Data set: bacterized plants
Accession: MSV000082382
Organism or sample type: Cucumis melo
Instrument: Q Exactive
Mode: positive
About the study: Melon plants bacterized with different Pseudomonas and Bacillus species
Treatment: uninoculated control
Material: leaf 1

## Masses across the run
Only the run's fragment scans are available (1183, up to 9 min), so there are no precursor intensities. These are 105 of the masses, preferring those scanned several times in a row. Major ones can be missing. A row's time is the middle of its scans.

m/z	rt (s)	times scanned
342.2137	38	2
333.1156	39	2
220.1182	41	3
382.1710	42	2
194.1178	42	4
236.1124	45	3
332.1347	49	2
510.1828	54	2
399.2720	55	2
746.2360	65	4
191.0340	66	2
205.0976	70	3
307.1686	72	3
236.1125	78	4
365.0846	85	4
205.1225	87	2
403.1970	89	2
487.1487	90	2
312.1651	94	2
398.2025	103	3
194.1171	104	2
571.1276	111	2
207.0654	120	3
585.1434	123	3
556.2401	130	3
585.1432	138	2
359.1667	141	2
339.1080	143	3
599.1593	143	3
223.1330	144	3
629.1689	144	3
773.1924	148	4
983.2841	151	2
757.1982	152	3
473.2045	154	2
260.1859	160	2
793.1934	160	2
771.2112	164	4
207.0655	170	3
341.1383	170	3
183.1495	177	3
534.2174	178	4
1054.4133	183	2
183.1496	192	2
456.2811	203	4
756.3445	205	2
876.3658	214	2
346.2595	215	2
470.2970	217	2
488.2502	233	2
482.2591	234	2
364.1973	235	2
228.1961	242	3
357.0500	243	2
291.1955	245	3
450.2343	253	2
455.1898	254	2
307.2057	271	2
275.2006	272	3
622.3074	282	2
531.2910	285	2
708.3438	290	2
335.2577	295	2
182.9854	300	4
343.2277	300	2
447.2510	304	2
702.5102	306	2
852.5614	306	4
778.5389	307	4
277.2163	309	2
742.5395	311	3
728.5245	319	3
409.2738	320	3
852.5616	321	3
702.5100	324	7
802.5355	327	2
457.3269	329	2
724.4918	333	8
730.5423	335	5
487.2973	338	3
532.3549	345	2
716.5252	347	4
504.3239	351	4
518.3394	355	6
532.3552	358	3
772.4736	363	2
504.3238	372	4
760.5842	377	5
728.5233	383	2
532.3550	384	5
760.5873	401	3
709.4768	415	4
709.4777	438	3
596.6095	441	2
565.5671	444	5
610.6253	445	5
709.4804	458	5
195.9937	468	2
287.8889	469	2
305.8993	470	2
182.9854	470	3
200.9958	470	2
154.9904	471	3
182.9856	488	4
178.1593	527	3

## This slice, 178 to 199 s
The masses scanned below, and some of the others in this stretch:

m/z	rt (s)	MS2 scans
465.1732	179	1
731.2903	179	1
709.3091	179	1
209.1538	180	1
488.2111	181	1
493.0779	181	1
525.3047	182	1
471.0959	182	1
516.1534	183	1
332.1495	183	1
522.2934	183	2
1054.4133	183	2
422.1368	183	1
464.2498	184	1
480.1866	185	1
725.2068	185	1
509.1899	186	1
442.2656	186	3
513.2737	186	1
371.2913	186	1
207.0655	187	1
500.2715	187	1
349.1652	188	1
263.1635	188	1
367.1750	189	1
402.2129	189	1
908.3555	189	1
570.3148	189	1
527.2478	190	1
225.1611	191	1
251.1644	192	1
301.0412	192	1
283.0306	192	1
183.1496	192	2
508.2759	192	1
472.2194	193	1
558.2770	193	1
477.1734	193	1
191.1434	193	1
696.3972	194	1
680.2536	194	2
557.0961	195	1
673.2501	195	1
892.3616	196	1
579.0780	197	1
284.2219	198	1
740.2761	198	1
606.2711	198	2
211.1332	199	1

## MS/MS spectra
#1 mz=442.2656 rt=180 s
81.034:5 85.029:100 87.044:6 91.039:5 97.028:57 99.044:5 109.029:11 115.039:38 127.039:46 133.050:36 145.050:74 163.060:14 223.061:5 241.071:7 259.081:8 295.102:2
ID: 2-octoxy-6-[[(2S,3R,4S,5R)-3,4,5-trihydroxyoxan-2-yl]oxymethyl]oxane-3,4,5-triol, C19H36O10, [M+NH4]+, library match (level 2). SMILES C(OC1OCC(O)C(O)C1O)C1OC(OCCCCCCCC)C(O)C(O)C1O Regioisomers cannot be ruled out by MS2.
Peak assignments: 85.029: C4H5O2+; 87.044: C4H7O2+; 91.039: C3H7O3+; 97.028: C5H5O2+; 99.044: C5H7O2+; 109.029: C6H5O2+; 115.039: C5H7O3+; 127.039: C6H7O3+; 133.050: C5H9O4+; 145.050: C6H9O4+; 163.060: C6H11O5+; 223.061: C11H11O5+; 241.071: C11H13O6+

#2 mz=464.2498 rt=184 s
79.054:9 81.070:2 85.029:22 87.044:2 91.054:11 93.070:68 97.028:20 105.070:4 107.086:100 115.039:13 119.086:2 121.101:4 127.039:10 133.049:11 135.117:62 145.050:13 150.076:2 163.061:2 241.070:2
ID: C21H34O10, [M+NH4]+: CC1(C)C2CC=C(COC3OC(COC4OCC(O)(CO)C4O)C(O)C(O)C3O)C1C2 or an isomer (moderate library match). Ambiguous: [(1S,5R)-6,6-Dimethylbicyclo[3.1.1]hept-2-en-2-yl]methyl 6-O-alpha-L-arabinopyranosyl-beta-D-glucopyranoside (CC1(C)C2CC=C(COC3OC(COC4OCC(O)C(O)C4O)C(O)C(O)C3O)C1C2) fits too.
Peak assignments: 79.054: C6H7+; 85.029: C4H5O2+; 87.044: C4H7O2+; 91.054: C7H7+; 93.070: C7H9+; 97.028: C5H5O2+; 105.070: C8H9+; 107.086: C8H11+; 115.039: C5H7O3+; 119.086: C9H11+; 127.039: C6H7O3+; 133.049: C5H9O4+; 135.117: C10H15+; 145.050: C6H9O4+; 150.076: C5H12NO4+; 163.061: C6H11O5+; 241.070: C11H13O6+

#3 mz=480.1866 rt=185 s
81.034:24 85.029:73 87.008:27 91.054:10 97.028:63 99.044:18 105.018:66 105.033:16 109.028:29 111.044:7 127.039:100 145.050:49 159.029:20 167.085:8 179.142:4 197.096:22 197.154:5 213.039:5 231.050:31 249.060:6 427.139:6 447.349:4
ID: Likely formula C23H26O10 ([M+NH4]+, ion C23H30NO10+). Estimated probability 0.97.
Peak assignments: 81.034: C5H5O+; 85.029: C4H5O2+; 87.008: C3H3O3+; 91.054: C7H7+; 97.028: C5H5O2+; 99.044: C5H7O2+; 105.018: C3H5O4+; 105.033: C7H5O+; 109.028: C6H5O2+; 111.044: C6H7O2+; 127.039: C6H7O3+; 145.050: C6H9O4+; 159.029: C6H7O5+; 167.085: C13H11+; 197.096: C14H13O+; 197.154: C12H21O2+; 213.039: C9H9O6+; 231.050: C9H11O7+; 249.060: C9H13O8+; 427.139: C23H23O8+ (loss of 2 H2O + NH3)
Candidates for C23H26O10 [M+NH4]+, with the chance of each: O=C(O)CC(=O)OCC1OC(OC(c2ccccc2)C(O)c2ccccc2)C(O)C(O)C1O (in silico), p=16%; other, p=84%

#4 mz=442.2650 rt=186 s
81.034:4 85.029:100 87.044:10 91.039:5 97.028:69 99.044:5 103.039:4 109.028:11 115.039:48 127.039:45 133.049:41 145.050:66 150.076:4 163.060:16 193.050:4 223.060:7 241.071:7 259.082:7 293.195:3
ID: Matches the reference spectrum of 2-octoxy-6-[[(2S,3R,4S,5R)-3,4,5-trihydroxyoxan-2-yl]oxymethyl]oxane-3,4,5-triol. Formula C19H36O10, ion [M+NH4]+, structure CCCCCCCCOC1OC(COC2OCC(O)C(O)C2O)C(O)C(O)C1O. Isomers are not excluded.
Peak assignments: 85.029: C4H5O2+; 87.044: C4H7O2+; 91.039: C3H7O3+; 97.028: C5H5O2+; 99.044: C5H7O2+; 103.039: C4H7O3+; 109.028: C6H5O2+; 115.039: C5H7O3+; 127.039: C6H7O3+; 133.049: C5H9O4+; 145.050: C6H9O4+; 150.076: C5H12NO4+; 163.060: C6H11O5+; 193.050: C10H9O4+; 223.060: C11H11O5+; 241.071: C11H13O6+; 293.195: C14H29O6+

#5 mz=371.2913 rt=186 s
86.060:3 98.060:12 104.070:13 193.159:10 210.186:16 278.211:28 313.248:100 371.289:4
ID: Ion formula probably C20H39N2O4+. Estimated probability 0.61.
Peak assignments: 98.060: C5H8NO+; 104.070: C4H10NO2+; 193.159: C13H21O+; 210.186: C13H24NO+; 278.211: C17H28NO2+; 313.248: C17H33N2O3+ (loss of C3H6O); 371.289: precursor

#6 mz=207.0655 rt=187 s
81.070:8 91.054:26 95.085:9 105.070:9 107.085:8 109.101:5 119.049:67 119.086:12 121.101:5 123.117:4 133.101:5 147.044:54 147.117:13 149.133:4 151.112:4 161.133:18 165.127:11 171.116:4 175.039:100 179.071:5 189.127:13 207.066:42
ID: The ion is C11H11O4+. Estimated probability 1.00.
Peak assignments: 91.054: C7H7+; 105.070: C8H9+; 107.085: C8H11+ (loss of C3O4); 119.049: C8H7O+ (loss of C3H4O3); 119.086: C9H11+ (loss of C2O4); 147.044: C9H7O2+ (loss of C2H4O2); 175.039: C10H7O3+ (loss of CH4O); 179.071: C10H11O3+ (loss of CO); 207.066: precursor

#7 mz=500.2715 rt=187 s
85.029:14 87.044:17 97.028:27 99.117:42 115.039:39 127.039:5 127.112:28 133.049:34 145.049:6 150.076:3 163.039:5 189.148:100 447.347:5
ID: Likely formula C21H38O12 ([M+NH4]+, ion C21H42NO12+). Estimated probability 0.93. Likely class: Fatty Acyls.
Peak assignments: 85.029: C4H5O2+; 87.044: C4H7O2+; 97.028: C5H5O2+; 99.117: C7H15+; 115.039: C5H7O3+; 127.039: C6H7O3+; 127.112: C8H15O+; 133.049: C5H9O4+; 145.049: C6H9O4+; 163.039: C9H7O3+; 189.148: C10H21O3+

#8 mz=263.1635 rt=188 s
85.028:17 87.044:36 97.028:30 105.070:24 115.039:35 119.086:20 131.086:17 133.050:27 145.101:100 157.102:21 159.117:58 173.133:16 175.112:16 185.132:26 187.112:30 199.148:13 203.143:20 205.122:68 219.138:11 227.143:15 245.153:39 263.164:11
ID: The ion is C16H23O3+. Estimated probability 0.99.
Peak assignments: 85.028: C4H5O2+; 87.044: C4H7O2+; 97.028: C5H5O2+; 105.070: C8H9+; 115.039: C5H7O3+; 119.086: C9H11+; 131.086: C10H11+; 145.101: C11H13+; 157.102: C12H13+; 159.117: C12H15+; 173.133: C13H17+ (loss of C3H6O3); 175.112: C12H15O+ (loss of C4H8O2); 185.132: C14H17+ (loss of C2H6O3); 187.112: C13H15O+ (loss of C3H8O2); 199.148: C15H19+ (loss of CH2O2 + H2O); 203.143: C14H19O+ (loss of C2H4O2); 205.122: C13H17O2+ (loss of C3H6O); 219.138: C14H19O2+ (loss of C2H4O); 227.143: C16H19O+ (loss of 2 H2O); 245.153: C16H21O2+ (loss of H2O); 263.164: precursor

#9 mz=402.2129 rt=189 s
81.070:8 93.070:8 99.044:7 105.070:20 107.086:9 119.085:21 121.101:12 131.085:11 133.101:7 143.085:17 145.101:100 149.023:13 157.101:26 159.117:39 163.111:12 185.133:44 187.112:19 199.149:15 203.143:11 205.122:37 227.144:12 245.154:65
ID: Likely formula C19H28O8 ([M+NH4]+, ion C19H32NO8+). Estimated probability 0.97.
Peak assignments: 81.070: C6H9+; 93.070: C7H9+; 99.044: C5H7O2+; 105.070: C8H9+; 107.086: C8H11+; 119.085: C9H11+; 121.101: C9H13+; 131.085: C10H11+; 133.101: C10H13+; 143.085: C11H11+; 145.101: C11H13+; 149.023: C8H5O3+; 157.101: C12H13+; 159.117: C12H15+; 163.111: C11H15O+; 185.133: C14H17+; 187.112: C13H15O+; 199.149: C15H19+; 203.143: C14H19O+; 205.122: C13H17O2+; 227.144: C16H19O+; 245.154: C16H21O2+

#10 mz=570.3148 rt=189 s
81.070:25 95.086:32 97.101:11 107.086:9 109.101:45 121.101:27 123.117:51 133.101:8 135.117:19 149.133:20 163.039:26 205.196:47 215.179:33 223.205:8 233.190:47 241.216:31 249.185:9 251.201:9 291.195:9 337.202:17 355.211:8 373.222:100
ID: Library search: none. Tentative formulas, best first: C25H48NO13+ 0.28. Low-mass fragments fit 149.133 C11H17+, 135.117 C10H15+, 133.101 C10H13+, 123.117 C9H15+, 121.101 C9H13+, 109.101 C8H13+, 107.086 C8H11+, 97.101 C7H13+, 95.086 C7H11+, 81.070 C6H9+.

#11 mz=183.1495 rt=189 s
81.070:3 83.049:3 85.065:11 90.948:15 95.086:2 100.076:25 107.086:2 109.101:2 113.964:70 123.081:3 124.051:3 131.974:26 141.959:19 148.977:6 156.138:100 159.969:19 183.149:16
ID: The ion is C10H19N2O+. This scan alone may not settle the call.

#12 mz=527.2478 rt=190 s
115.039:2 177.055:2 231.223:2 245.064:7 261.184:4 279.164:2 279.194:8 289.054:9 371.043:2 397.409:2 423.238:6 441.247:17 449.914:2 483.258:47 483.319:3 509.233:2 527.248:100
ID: Likely formula C24H40O11 ([M+Na]+, ion C24H40NaO11+). Estimated probability 0.75.
Peak assignments: 177.055: C10H9O3+; 245.064: C8H14NaO7+; 261.184: C17H25O2+; 279.194: C15H28NaO3+; 289.054: C9H14NaO9+; 423.238: C23H35O7+; 441.247: C21H38NaO8+ (loss of C3H2O3); 483.258: C23H40NaO9+ (loss of CO2); 527.248: precursor

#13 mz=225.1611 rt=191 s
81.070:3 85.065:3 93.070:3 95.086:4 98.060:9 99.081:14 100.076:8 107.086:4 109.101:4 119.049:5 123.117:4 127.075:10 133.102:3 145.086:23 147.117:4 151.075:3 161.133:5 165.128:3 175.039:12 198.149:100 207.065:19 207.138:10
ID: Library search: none. Formula: undetermined. Neutral losses: HCN to 198.149. Low-mass fragments fit 100.076 C5H10NO+, 99.081 C6H11O+, 98.060 C5H8NO+.

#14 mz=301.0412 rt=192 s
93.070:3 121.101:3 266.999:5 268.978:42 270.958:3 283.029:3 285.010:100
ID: Likely siloxane background ion. Estimated probability 0.95.

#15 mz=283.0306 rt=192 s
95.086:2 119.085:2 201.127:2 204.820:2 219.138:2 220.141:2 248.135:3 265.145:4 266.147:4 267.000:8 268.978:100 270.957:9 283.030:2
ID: Likely inorganic or metal-containing ion. Estimated probability 0.80.

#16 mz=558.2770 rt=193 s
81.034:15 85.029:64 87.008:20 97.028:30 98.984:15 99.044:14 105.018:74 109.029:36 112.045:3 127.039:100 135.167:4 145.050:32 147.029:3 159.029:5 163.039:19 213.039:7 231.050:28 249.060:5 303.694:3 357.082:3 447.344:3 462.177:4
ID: Likely formula C23H40O14 ([M+NH4]+, ion C23H44NO14+). Estimated probability 0.97.
Peak assignments: 81.034: C5H5O+; 85.029: C4H5O2+; 87.008: C3H3O3+; 97.028: C5H5O2+; 99.044: C5H7O2+; 105.018: C3H5O4+; 109.029: C6H5O2+; 127.039: C6H7O3+; 145.050: C6H9O4+; 159.029: C6H7O5+; 163.039: C9H7O3+; 213.039: C9H9O6+; 231.050: C9H11O7+; 249.060: C9H13O8+

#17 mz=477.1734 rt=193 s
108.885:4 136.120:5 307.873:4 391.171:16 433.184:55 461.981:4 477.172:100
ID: Ion formula probably C22H30NaO10+. Estimated probability 0.87.
Peak assignments: 391.171: C19H28NaO7+ (loss of C3H2O3); 433.184: C21H30NaO8+ (loss of CO2); 477.172: precursor

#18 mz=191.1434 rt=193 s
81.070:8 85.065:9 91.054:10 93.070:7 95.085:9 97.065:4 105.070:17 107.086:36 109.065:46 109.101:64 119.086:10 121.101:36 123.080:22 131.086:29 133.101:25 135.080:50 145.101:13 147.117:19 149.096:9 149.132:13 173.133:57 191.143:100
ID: The ion is C13H19O+. Estimated probability 1.00.
Peak assignments: 81.070: C6H9+; 85.065: C5H9O+; 91.054: C7H7+; 93.070: C7H9+ (loss of C6H10O); 95.085: C7H11+ (loss of C6H8O); 97.065: C6H9O+ (loss of C7H10); 105.070: C8H9+ (loss of C5H10O); 107.086: C8H11+ (loss of C5H8O); 109.065: C7H9O+ (loss of C6H10); 109.101: C8H13+ (loss of C5H6O); 119.086: C9H11+ (loss of C4H8O); 121.101: C9H13+ (loss of C4H6O); 123.080: C8H11O+ (loss of C5H8); 131.086: C10H11+ (loss of C3H8O); 133.101: C10H13+ (loss of C3H6O); 135.080: C9H11O+ (loss of C4H8); 145.101: C11H13+ (loss of C2H6O); 147.117: C11H15+ (loss of C2H4O); 149.096: C10H13O+ (loss of C3H6); 149.132: C11H17+ (loss of C2H2O); 173.133: C13H17+ (loss of H2O); 191.143: precursor

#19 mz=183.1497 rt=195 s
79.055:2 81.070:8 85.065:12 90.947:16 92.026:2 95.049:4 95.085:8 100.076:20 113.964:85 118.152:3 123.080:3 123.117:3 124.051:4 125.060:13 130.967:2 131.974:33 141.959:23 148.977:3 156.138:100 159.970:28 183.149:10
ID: The ion is C10H19N2O+. This scan alone may not settle the call. Some main peaks are unassigned, so the spectrum may be mixed.

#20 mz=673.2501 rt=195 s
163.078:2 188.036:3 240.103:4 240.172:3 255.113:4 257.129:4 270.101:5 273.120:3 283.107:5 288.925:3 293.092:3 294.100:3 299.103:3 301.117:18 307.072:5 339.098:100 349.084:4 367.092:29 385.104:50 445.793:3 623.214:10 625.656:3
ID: Likely formula C35H36N4O10 ([M+H]+, ion C35H37N4O10+). Estimated probability 0.96.
Peak assignments: 283.107: C16H15N2O3+; 301.117: C16H17N2O4+; 307.072: C17H11N2O4+; 339.098: C18H15N2O5+; 349.084: C19H13N2O5+; 367.092: C19H15N2O6+; 385.104: C19H17N2O7+; 623.214: C34H31N4O8+

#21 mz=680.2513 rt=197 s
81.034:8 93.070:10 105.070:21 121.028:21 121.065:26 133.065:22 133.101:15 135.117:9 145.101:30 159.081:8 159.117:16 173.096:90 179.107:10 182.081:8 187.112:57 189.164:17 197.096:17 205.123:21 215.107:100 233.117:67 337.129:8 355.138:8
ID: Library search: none. Tentative formulas, best first: C27H42N3O17+ 0.23; C39H38NO10+ 0.12. Low-mass fragments fit 159.117 C12H15+, 145.101 C11H13+, 135.117 C10H15+, 133.101 C10H13+, 121.065 C8H9O+, 105.070 C8H9+, 93.070 C7H9+, 81.034 C5H5O+.

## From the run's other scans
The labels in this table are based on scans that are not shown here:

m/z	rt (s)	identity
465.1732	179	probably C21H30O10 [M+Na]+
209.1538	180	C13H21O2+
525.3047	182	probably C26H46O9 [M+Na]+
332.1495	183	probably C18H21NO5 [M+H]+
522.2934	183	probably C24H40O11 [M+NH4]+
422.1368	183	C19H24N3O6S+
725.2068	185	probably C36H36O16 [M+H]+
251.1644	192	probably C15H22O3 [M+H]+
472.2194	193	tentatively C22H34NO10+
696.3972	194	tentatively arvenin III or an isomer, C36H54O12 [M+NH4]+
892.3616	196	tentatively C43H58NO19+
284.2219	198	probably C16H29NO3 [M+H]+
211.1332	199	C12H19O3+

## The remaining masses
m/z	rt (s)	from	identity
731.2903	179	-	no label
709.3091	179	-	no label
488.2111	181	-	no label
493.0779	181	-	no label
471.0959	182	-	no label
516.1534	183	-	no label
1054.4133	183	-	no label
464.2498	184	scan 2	tentatively CC1(C)C2CC=C(COC3OC(COC4OCC(O)(CO)C4O)C(O)C(O)C3O)C1C2 or an isomer, C21H34O10 [M+NH4]+
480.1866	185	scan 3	probably C23H26O10 [M+NH4]+
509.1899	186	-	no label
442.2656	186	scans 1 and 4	putatively 2-octoxy-6-[[(2S,3R,4S,5R)-3,4,5-trihydroxyoxan-2-yl]oxymethyl]oxane-3,4,5-triol or an isomer, C19H36O10 [M+NH4]+
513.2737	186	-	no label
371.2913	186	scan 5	tentatively C20H39N2O4+
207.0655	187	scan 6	C11H11O4+
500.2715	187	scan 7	probably C21H38O12 [M+NH4]+
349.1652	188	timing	probably [M+H-2H2O]+ of the molecule that gives 402.2129 (C19H28O8)
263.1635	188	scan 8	C16H23O3+
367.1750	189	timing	probably [M+H-H2O]+ of the molecule that gives 402.2129 (C19H28O8)
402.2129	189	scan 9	probably C19H28O8 [M+NH4]+
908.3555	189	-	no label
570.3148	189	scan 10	no label
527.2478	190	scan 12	probably C24H40O11 [M+Na]+
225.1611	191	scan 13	no label
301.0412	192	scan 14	probably a siloxane background ion
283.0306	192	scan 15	probably an inorganic or metal-containing ion
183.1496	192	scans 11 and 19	probably C10H19N2O+
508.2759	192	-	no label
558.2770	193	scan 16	probably C23H40O14 [M+NH4]+
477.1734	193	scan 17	tentatively C22H30NaO10+
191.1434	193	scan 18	C13H19O+
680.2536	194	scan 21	no label
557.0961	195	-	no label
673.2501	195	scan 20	probably C35H36N4O10 [M+H]+
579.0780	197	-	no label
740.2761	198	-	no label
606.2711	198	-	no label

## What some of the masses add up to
- At 189 s, 3 masses probably come from one molecule, C19H28O8: 402.2129 [M+NH4]+, 367.1750 [M+H-H2O]+ and 349.1652 [M+H-2H2O]+.